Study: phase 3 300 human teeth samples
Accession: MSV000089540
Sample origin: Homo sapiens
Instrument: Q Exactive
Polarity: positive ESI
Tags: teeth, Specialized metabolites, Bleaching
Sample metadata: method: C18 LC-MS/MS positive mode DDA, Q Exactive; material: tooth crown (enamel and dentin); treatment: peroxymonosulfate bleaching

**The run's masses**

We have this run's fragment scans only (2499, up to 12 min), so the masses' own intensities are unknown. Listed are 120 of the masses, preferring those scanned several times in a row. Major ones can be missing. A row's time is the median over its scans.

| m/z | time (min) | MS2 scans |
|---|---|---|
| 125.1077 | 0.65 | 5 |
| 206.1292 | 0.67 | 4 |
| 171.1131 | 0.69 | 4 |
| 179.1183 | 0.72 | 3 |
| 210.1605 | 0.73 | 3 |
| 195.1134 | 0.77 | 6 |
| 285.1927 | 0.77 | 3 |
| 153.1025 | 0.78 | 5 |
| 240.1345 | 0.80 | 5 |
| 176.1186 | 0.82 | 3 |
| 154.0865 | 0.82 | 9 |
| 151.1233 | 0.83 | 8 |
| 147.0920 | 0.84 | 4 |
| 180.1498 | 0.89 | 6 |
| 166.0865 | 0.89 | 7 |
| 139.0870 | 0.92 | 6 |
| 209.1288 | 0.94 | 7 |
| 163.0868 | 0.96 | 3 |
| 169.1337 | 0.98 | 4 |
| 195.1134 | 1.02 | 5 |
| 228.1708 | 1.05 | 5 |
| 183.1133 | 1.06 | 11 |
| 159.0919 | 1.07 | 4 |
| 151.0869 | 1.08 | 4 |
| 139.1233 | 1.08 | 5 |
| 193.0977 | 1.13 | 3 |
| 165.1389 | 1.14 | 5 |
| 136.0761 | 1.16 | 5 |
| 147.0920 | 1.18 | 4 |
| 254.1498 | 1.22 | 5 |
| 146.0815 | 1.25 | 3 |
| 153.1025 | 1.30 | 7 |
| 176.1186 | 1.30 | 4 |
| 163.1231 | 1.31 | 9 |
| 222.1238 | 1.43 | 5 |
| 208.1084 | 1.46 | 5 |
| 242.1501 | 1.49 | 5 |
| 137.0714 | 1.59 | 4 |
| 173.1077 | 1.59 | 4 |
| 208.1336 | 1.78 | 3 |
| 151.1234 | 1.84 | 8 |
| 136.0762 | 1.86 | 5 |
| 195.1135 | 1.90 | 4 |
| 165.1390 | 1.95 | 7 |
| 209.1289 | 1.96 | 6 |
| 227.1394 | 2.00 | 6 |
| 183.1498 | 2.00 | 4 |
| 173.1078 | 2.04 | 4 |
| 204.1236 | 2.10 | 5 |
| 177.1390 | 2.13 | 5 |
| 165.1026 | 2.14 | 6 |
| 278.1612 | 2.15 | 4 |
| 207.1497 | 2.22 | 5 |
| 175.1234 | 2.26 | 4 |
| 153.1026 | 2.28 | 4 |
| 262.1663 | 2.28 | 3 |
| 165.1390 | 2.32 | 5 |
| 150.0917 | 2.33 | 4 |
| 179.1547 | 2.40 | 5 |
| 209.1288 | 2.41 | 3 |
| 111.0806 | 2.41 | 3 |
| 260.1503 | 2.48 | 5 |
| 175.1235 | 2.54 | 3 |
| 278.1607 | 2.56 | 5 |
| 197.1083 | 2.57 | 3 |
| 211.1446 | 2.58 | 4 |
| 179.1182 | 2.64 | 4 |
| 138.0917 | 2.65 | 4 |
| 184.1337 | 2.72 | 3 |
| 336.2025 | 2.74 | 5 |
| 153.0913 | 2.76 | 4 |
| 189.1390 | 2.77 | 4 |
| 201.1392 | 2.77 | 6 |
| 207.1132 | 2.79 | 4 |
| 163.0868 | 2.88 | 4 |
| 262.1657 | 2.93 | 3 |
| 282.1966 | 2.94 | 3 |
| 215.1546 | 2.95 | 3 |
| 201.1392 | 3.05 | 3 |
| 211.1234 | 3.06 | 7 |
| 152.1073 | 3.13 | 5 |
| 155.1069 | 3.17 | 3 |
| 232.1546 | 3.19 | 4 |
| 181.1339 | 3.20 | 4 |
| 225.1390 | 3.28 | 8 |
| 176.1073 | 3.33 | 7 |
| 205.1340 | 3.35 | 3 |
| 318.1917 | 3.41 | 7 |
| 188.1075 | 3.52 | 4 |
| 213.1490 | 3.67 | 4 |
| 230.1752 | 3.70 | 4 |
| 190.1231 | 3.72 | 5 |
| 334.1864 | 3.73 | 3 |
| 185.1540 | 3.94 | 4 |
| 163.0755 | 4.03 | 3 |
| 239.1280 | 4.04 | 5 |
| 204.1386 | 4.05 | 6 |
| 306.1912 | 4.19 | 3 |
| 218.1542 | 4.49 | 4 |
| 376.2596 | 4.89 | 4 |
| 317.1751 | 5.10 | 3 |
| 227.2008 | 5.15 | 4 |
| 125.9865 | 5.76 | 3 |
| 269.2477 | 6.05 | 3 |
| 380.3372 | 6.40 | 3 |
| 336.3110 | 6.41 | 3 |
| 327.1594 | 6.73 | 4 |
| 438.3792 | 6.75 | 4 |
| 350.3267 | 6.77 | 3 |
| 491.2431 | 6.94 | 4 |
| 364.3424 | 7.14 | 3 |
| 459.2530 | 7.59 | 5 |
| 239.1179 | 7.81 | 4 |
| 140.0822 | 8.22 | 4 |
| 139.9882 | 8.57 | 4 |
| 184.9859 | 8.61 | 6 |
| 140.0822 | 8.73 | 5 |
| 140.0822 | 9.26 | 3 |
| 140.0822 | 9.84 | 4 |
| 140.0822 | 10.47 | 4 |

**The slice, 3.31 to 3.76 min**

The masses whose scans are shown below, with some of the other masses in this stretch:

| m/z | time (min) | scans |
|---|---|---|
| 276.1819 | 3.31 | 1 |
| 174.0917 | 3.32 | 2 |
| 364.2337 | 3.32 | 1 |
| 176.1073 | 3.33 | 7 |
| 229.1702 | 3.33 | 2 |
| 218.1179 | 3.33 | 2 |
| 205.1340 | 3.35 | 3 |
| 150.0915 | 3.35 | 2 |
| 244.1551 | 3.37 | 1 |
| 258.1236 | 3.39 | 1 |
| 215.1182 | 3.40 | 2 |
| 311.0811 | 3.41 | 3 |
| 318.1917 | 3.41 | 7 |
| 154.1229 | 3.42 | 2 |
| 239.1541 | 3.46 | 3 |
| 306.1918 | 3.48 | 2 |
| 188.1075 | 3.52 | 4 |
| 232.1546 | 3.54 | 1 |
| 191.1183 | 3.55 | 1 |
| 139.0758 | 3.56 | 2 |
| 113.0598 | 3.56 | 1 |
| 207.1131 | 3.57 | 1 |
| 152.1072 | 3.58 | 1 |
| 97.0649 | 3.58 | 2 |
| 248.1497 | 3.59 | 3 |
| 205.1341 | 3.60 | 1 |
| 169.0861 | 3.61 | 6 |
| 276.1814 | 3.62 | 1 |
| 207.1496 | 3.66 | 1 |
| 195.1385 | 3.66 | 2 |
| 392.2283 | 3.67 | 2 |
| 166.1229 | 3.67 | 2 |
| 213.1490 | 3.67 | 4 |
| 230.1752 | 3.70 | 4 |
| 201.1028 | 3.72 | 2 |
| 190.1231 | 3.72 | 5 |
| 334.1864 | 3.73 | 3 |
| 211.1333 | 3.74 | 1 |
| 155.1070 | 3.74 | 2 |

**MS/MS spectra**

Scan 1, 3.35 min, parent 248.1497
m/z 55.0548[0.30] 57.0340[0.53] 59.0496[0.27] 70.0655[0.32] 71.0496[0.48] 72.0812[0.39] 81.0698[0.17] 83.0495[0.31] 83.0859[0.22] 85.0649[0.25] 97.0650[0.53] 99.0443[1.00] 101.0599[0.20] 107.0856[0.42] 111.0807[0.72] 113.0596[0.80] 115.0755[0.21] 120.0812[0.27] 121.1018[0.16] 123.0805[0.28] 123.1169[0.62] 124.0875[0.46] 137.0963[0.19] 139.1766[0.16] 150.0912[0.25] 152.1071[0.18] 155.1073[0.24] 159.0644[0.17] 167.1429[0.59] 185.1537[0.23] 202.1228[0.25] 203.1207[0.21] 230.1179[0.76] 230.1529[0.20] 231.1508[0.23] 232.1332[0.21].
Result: Ion formula probably C11H22NO5+. This scan alone may not settle the call. Estimated probability 0.77.

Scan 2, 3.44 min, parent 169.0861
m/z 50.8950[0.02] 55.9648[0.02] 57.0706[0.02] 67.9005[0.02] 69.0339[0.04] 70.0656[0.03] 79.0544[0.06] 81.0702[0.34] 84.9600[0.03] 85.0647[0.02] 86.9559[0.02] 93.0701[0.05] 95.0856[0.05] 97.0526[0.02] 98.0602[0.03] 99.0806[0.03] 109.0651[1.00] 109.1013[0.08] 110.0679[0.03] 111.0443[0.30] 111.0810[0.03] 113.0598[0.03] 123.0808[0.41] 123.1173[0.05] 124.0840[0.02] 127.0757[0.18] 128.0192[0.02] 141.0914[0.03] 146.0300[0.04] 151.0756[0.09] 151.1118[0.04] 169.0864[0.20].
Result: Assigned ions: 123.0808 C8H11O+, 109.0651 C7H9O+. Ion formula C9H13O3+; adduct and structure open. Estimated probability 1.00.

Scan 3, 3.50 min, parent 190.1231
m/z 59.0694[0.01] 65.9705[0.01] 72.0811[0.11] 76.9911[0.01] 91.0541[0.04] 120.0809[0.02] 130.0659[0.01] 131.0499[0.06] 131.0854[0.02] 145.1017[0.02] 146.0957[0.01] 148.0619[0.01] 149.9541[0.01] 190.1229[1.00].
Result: C12H16NO+; most likely C12H15NO as [M+H]+. No structure assigned. Estimated probability 0.71.

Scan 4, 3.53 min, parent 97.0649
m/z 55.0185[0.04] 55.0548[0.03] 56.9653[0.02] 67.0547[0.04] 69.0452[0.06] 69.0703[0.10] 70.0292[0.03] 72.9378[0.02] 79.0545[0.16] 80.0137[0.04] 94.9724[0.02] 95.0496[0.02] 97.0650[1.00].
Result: Precursor loses H2O to 79.0545, CO to 69.0703, CH2O to 67.0547, C3H6 to 55.0185. Fragment formulas: 79.0545 C6H7+, 69.0703 C5H9+, 67.0547 C5H7+, 55.0185 C3H3O+. C6H9O+; most likely C6H8O as [M+H]+. No structure assigned. Estimated probability 0.86.
Candidates for C6H8O [M+H]+, with the chance of each: 2-cyclohexen-1-one, O=C1C=CCCC1, p=0.13; 3-methyl-2-cyclopenten-1-one, CC1=CC(=O)CC1, p=0.11; CC1=CCCC1=O, p=0.06; not listed, p=0.70

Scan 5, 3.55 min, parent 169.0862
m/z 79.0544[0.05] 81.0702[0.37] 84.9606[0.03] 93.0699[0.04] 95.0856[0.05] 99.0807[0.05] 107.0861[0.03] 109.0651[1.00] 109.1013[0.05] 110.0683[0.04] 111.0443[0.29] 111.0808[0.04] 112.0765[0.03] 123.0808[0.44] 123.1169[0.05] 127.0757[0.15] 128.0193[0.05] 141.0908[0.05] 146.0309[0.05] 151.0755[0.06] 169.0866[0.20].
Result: Peaks explained: 151.0755 C9H11O2+, 127.0757 C7H11O2+, 123.0808 C8H11O+, 111.0443 C6H7O2+, 109.0651 C7H9O+, 81.0702 C6H9+. Ion formula C9H13O3+; adduct and structure open. Estimated probability 1.00.

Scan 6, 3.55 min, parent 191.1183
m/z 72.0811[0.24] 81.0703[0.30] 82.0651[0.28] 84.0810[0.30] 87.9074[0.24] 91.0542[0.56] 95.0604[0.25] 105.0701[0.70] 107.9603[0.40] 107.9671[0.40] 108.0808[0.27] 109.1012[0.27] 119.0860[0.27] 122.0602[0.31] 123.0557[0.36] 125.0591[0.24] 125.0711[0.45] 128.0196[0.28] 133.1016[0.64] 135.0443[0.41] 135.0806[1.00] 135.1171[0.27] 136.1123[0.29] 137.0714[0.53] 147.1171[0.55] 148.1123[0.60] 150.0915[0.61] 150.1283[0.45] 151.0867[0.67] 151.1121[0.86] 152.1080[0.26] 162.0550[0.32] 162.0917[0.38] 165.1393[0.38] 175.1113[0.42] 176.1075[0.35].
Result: Precursor loses HNCO to 148.1123, C5H8 to 123.0557. Fragment formulas: 151.1121 C10H15O+, 151.0867 C8H11N2O+, 135.0806 C9H11O+, 105.0701 C8H9+. Ion formula probably C11H15N2O+. Estimated probability 0.54.

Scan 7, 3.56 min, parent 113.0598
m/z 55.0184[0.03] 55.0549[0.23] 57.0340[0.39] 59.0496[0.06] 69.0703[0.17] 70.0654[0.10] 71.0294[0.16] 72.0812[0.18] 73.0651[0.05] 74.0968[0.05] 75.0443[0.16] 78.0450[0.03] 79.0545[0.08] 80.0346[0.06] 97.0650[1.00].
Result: Precursor loses CO2 to 69.0703. Low-mass fragments fit 97.0650 C6H9O+, 79.0545 C6H7+, 69.0703 C5H9+, 57.0340 C3H5O+, 55.0549 C4H7+.

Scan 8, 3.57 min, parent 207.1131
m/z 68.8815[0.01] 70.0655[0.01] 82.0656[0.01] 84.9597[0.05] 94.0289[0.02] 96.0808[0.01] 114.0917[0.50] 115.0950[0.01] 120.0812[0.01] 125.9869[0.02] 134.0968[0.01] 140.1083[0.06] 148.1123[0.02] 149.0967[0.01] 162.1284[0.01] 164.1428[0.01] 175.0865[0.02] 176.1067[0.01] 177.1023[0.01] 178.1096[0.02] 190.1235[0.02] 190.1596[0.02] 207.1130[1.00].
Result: Fragments: 140.1083 C8H14NO+, 114.0917 C6H12NO+. Ion formula C11H15N2O2+; adduct and structure open. Estimated probability 0.99.
Candidates for C11H16N2O3 [M+H-H2O]+, with the chance of each: COC1CC(CO)N(C(=O)c2ccc[nH]2)C1, p=0.21; not listed, p=0.79

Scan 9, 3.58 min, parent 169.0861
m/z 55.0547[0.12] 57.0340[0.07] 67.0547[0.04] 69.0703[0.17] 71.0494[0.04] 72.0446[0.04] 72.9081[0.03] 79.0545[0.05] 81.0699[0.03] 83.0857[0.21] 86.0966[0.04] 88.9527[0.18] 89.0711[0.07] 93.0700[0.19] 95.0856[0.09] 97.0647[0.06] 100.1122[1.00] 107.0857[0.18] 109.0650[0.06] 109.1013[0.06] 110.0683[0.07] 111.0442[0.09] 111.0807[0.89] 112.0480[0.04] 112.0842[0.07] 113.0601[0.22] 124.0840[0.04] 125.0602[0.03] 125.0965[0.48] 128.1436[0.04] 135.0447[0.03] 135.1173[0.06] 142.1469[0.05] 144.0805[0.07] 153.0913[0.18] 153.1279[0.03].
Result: Precursor loses CO2 to 125.0965, C3H2O3 to 83.0857. Fragments: 125.0965 C8H13O+, 113.0601 C6H9O2+, 111.0807 C7H11O+. Ion formula C9H13O3+; adduct and structure open. Estimated probability 1.00.

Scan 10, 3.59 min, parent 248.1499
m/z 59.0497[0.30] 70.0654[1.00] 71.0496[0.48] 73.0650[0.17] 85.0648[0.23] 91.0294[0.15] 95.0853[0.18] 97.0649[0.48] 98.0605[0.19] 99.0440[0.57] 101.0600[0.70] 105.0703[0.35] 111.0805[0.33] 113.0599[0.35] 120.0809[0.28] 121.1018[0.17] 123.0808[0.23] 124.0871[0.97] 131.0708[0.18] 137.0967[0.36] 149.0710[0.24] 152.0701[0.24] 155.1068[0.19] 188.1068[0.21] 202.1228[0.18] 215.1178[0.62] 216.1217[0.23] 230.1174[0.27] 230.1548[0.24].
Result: Peaks explained: 101.0600 C5H9O2+, 99.0440 C5H7O2+. Ion formula probably C11H22NO5+. Estimated probability 0.67.

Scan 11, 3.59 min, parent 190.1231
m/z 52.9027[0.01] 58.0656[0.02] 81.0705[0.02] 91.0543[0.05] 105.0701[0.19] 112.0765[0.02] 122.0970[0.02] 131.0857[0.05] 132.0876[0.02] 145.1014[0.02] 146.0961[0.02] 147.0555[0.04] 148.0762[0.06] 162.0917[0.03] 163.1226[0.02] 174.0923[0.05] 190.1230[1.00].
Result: Fragments: 174.0923 C11H12NO+, 148.0762 C9H10NO+, 105.0701 C8H9+, 91.0543 C7H7+. Ion formula C12H16NO+; adduct and structure open. Estimated probability 0.99.

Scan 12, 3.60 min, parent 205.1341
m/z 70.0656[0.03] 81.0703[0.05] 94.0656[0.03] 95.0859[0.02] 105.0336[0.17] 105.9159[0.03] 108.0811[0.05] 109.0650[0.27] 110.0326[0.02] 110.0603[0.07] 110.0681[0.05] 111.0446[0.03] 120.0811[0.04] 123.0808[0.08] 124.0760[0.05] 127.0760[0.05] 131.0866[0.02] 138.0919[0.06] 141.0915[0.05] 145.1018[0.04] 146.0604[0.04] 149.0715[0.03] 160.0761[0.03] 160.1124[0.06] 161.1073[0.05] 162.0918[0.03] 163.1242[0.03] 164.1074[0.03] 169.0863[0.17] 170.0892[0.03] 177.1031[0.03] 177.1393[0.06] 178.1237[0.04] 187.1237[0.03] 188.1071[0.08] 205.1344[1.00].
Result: Precursor loses NH3 to 188.1071, HCN to 178.1237, CO to 177.1393, CH3NO to 160.1124. Assigned product ions: 109.0650 C7H9O+, 105.0336 C7H5O+. C12H17N2O+; most likely C12H16N2O as [M+H]+. No structure assigned. Estimated probability 0.72.

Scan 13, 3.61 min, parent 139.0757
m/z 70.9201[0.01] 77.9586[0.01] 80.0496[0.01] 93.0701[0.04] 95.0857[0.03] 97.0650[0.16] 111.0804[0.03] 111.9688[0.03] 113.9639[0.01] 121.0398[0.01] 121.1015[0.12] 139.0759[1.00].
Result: Fragment formulas: 111.0804 C7H11O+, 97.0650 C6H9O+, 95.0857 C7H11+, 93.0701 C7H9+. Ion formula C8H11O2+; adduct and structure open. Estimated probability 1.00.
Candidates for C8H10O2 [M+H]+, with the chance of each: Anisyl alcohol, COc1ccc(CO)cc1, p=0.05; [(E)-hex-2-en-4-ynyl] acetate, CC#CC=CCOC(C)=O, p=0.04; 3-Acetyl-2,5-dimethylfuran, CC(=O)c1cc(C)oc1C, p=0.03; not listed, p=0.88

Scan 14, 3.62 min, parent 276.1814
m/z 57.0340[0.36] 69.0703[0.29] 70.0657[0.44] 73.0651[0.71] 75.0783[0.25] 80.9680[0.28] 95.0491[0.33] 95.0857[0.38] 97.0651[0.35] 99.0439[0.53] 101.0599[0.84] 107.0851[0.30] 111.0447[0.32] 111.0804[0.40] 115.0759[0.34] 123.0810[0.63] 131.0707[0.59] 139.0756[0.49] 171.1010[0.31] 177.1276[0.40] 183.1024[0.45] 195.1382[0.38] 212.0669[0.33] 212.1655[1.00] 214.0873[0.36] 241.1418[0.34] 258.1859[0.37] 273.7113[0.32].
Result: Precursor loses CH2O2 + H2O to 212.1655. Assigned ions: 212.1655 C12H22NO2+, 101.0599 C5H9O2+. Ion formula probably C13H26NO5+. Estimated probability 0.57.

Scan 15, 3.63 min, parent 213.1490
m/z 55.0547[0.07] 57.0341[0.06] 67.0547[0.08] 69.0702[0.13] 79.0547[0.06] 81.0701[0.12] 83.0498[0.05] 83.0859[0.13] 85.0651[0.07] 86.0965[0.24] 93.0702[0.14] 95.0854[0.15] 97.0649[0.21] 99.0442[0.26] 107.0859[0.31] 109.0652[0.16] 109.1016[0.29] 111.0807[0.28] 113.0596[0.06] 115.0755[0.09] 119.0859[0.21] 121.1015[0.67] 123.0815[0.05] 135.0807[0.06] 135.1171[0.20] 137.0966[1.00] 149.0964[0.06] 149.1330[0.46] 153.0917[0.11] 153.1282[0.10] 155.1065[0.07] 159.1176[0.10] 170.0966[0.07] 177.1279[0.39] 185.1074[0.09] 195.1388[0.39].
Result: Precursor loses H2O to 195.1388, 2 H2O to 177.1279, CH2O2 + H2O to 149.1330. Low-mass fragments fit 149.1330 C11H17+, 137.0966 C9H13O+, 121.1015 C9H13+, 109.1016 C8H13+, 107.0859 C8H11+.

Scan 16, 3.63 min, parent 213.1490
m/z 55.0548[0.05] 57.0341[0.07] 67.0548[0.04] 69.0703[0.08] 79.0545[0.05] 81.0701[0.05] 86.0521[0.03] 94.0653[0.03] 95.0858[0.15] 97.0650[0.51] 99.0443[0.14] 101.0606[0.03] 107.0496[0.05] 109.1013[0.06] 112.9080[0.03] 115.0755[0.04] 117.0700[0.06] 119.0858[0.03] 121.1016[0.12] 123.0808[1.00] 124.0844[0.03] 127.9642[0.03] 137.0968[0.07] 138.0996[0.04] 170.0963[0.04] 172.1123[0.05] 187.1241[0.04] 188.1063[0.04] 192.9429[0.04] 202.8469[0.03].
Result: Assigned product ions: 123.0808 C8H11O+, 121.1016 C9H13+, 99.0443 C5H7O2+, 97.0650 C6H9O+, 95.0858 C7H11+, 69.0703 C5H9+. Ion formula C12H21O3+; adduct and structure open. Estimated probability 1.00.

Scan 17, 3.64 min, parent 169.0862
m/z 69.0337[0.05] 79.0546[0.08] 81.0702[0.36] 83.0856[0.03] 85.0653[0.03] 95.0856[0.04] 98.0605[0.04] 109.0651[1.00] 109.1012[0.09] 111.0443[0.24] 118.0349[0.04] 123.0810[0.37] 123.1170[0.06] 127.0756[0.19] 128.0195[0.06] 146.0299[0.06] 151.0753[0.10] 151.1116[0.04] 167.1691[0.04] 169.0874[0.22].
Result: Peaks explained: 123.0810 C8H11O+, 109.0651 C7H9O+, 81.0702 C6H9+. Ion formula C9H13O3+; adduct and structure open. Estimated probability 1.00.

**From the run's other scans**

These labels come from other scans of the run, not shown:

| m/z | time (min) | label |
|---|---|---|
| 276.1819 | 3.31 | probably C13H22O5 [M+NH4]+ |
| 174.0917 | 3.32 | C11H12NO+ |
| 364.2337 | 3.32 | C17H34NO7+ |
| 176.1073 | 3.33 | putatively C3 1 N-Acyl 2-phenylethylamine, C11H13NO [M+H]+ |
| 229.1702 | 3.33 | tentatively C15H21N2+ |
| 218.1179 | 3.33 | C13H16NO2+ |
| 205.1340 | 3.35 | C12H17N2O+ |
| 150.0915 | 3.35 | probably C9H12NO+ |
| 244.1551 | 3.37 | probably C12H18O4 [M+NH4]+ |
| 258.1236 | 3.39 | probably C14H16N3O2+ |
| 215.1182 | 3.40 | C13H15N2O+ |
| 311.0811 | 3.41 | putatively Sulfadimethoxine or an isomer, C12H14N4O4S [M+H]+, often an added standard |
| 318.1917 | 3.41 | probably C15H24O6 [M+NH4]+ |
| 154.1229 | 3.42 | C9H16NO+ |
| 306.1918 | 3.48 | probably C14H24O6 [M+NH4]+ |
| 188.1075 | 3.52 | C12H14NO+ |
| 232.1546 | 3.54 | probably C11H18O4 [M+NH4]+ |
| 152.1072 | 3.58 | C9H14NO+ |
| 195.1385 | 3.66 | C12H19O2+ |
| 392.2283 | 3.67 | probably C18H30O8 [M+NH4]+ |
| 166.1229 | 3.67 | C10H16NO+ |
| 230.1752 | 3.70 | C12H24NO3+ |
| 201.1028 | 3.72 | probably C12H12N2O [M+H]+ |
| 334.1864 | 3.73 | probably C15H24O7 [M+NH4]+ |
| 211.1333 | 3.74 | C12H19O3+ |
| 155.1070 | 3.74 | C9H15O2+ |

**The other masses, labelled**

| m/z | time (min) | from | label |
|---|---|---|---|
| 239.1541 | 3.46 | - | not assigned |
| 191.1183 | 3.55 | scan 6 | tentatively C11H15N2O+ |
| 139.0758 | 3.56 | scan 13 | C8H11O2+ |
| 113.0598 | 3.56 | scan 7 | not assigned |
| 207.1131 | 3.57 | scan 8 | C11H15N2O2+ |
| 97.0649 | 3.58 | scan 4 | probably C6H8O [M+H]+ |
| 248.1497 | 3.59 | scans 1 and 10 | tentatively C11H22NO5+ |
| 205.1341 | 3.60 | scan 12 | probably C12H16N2O [M+H]+ |
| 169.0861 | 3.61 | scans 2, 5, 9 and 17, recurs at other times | C9H13O3+ (perhaps background, or a peak's tail) |
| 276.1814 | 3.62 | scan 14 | tentatively C13H26NO5+ |
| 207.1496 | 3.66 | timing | probably [M+NH4]+ of the molecule that gives 190.1231 (C12H15NO) |
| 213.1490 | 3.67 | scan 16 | C12H21O3+ |
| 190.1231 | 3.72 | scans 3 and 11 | probably C12H15NO [M+H]+ |

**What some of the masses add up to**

- At 3.72 min, 2 masses probably come from one molecule, C12H15NO: 190.1231 [M+H]+ and 207.1496 [M+NH4]+.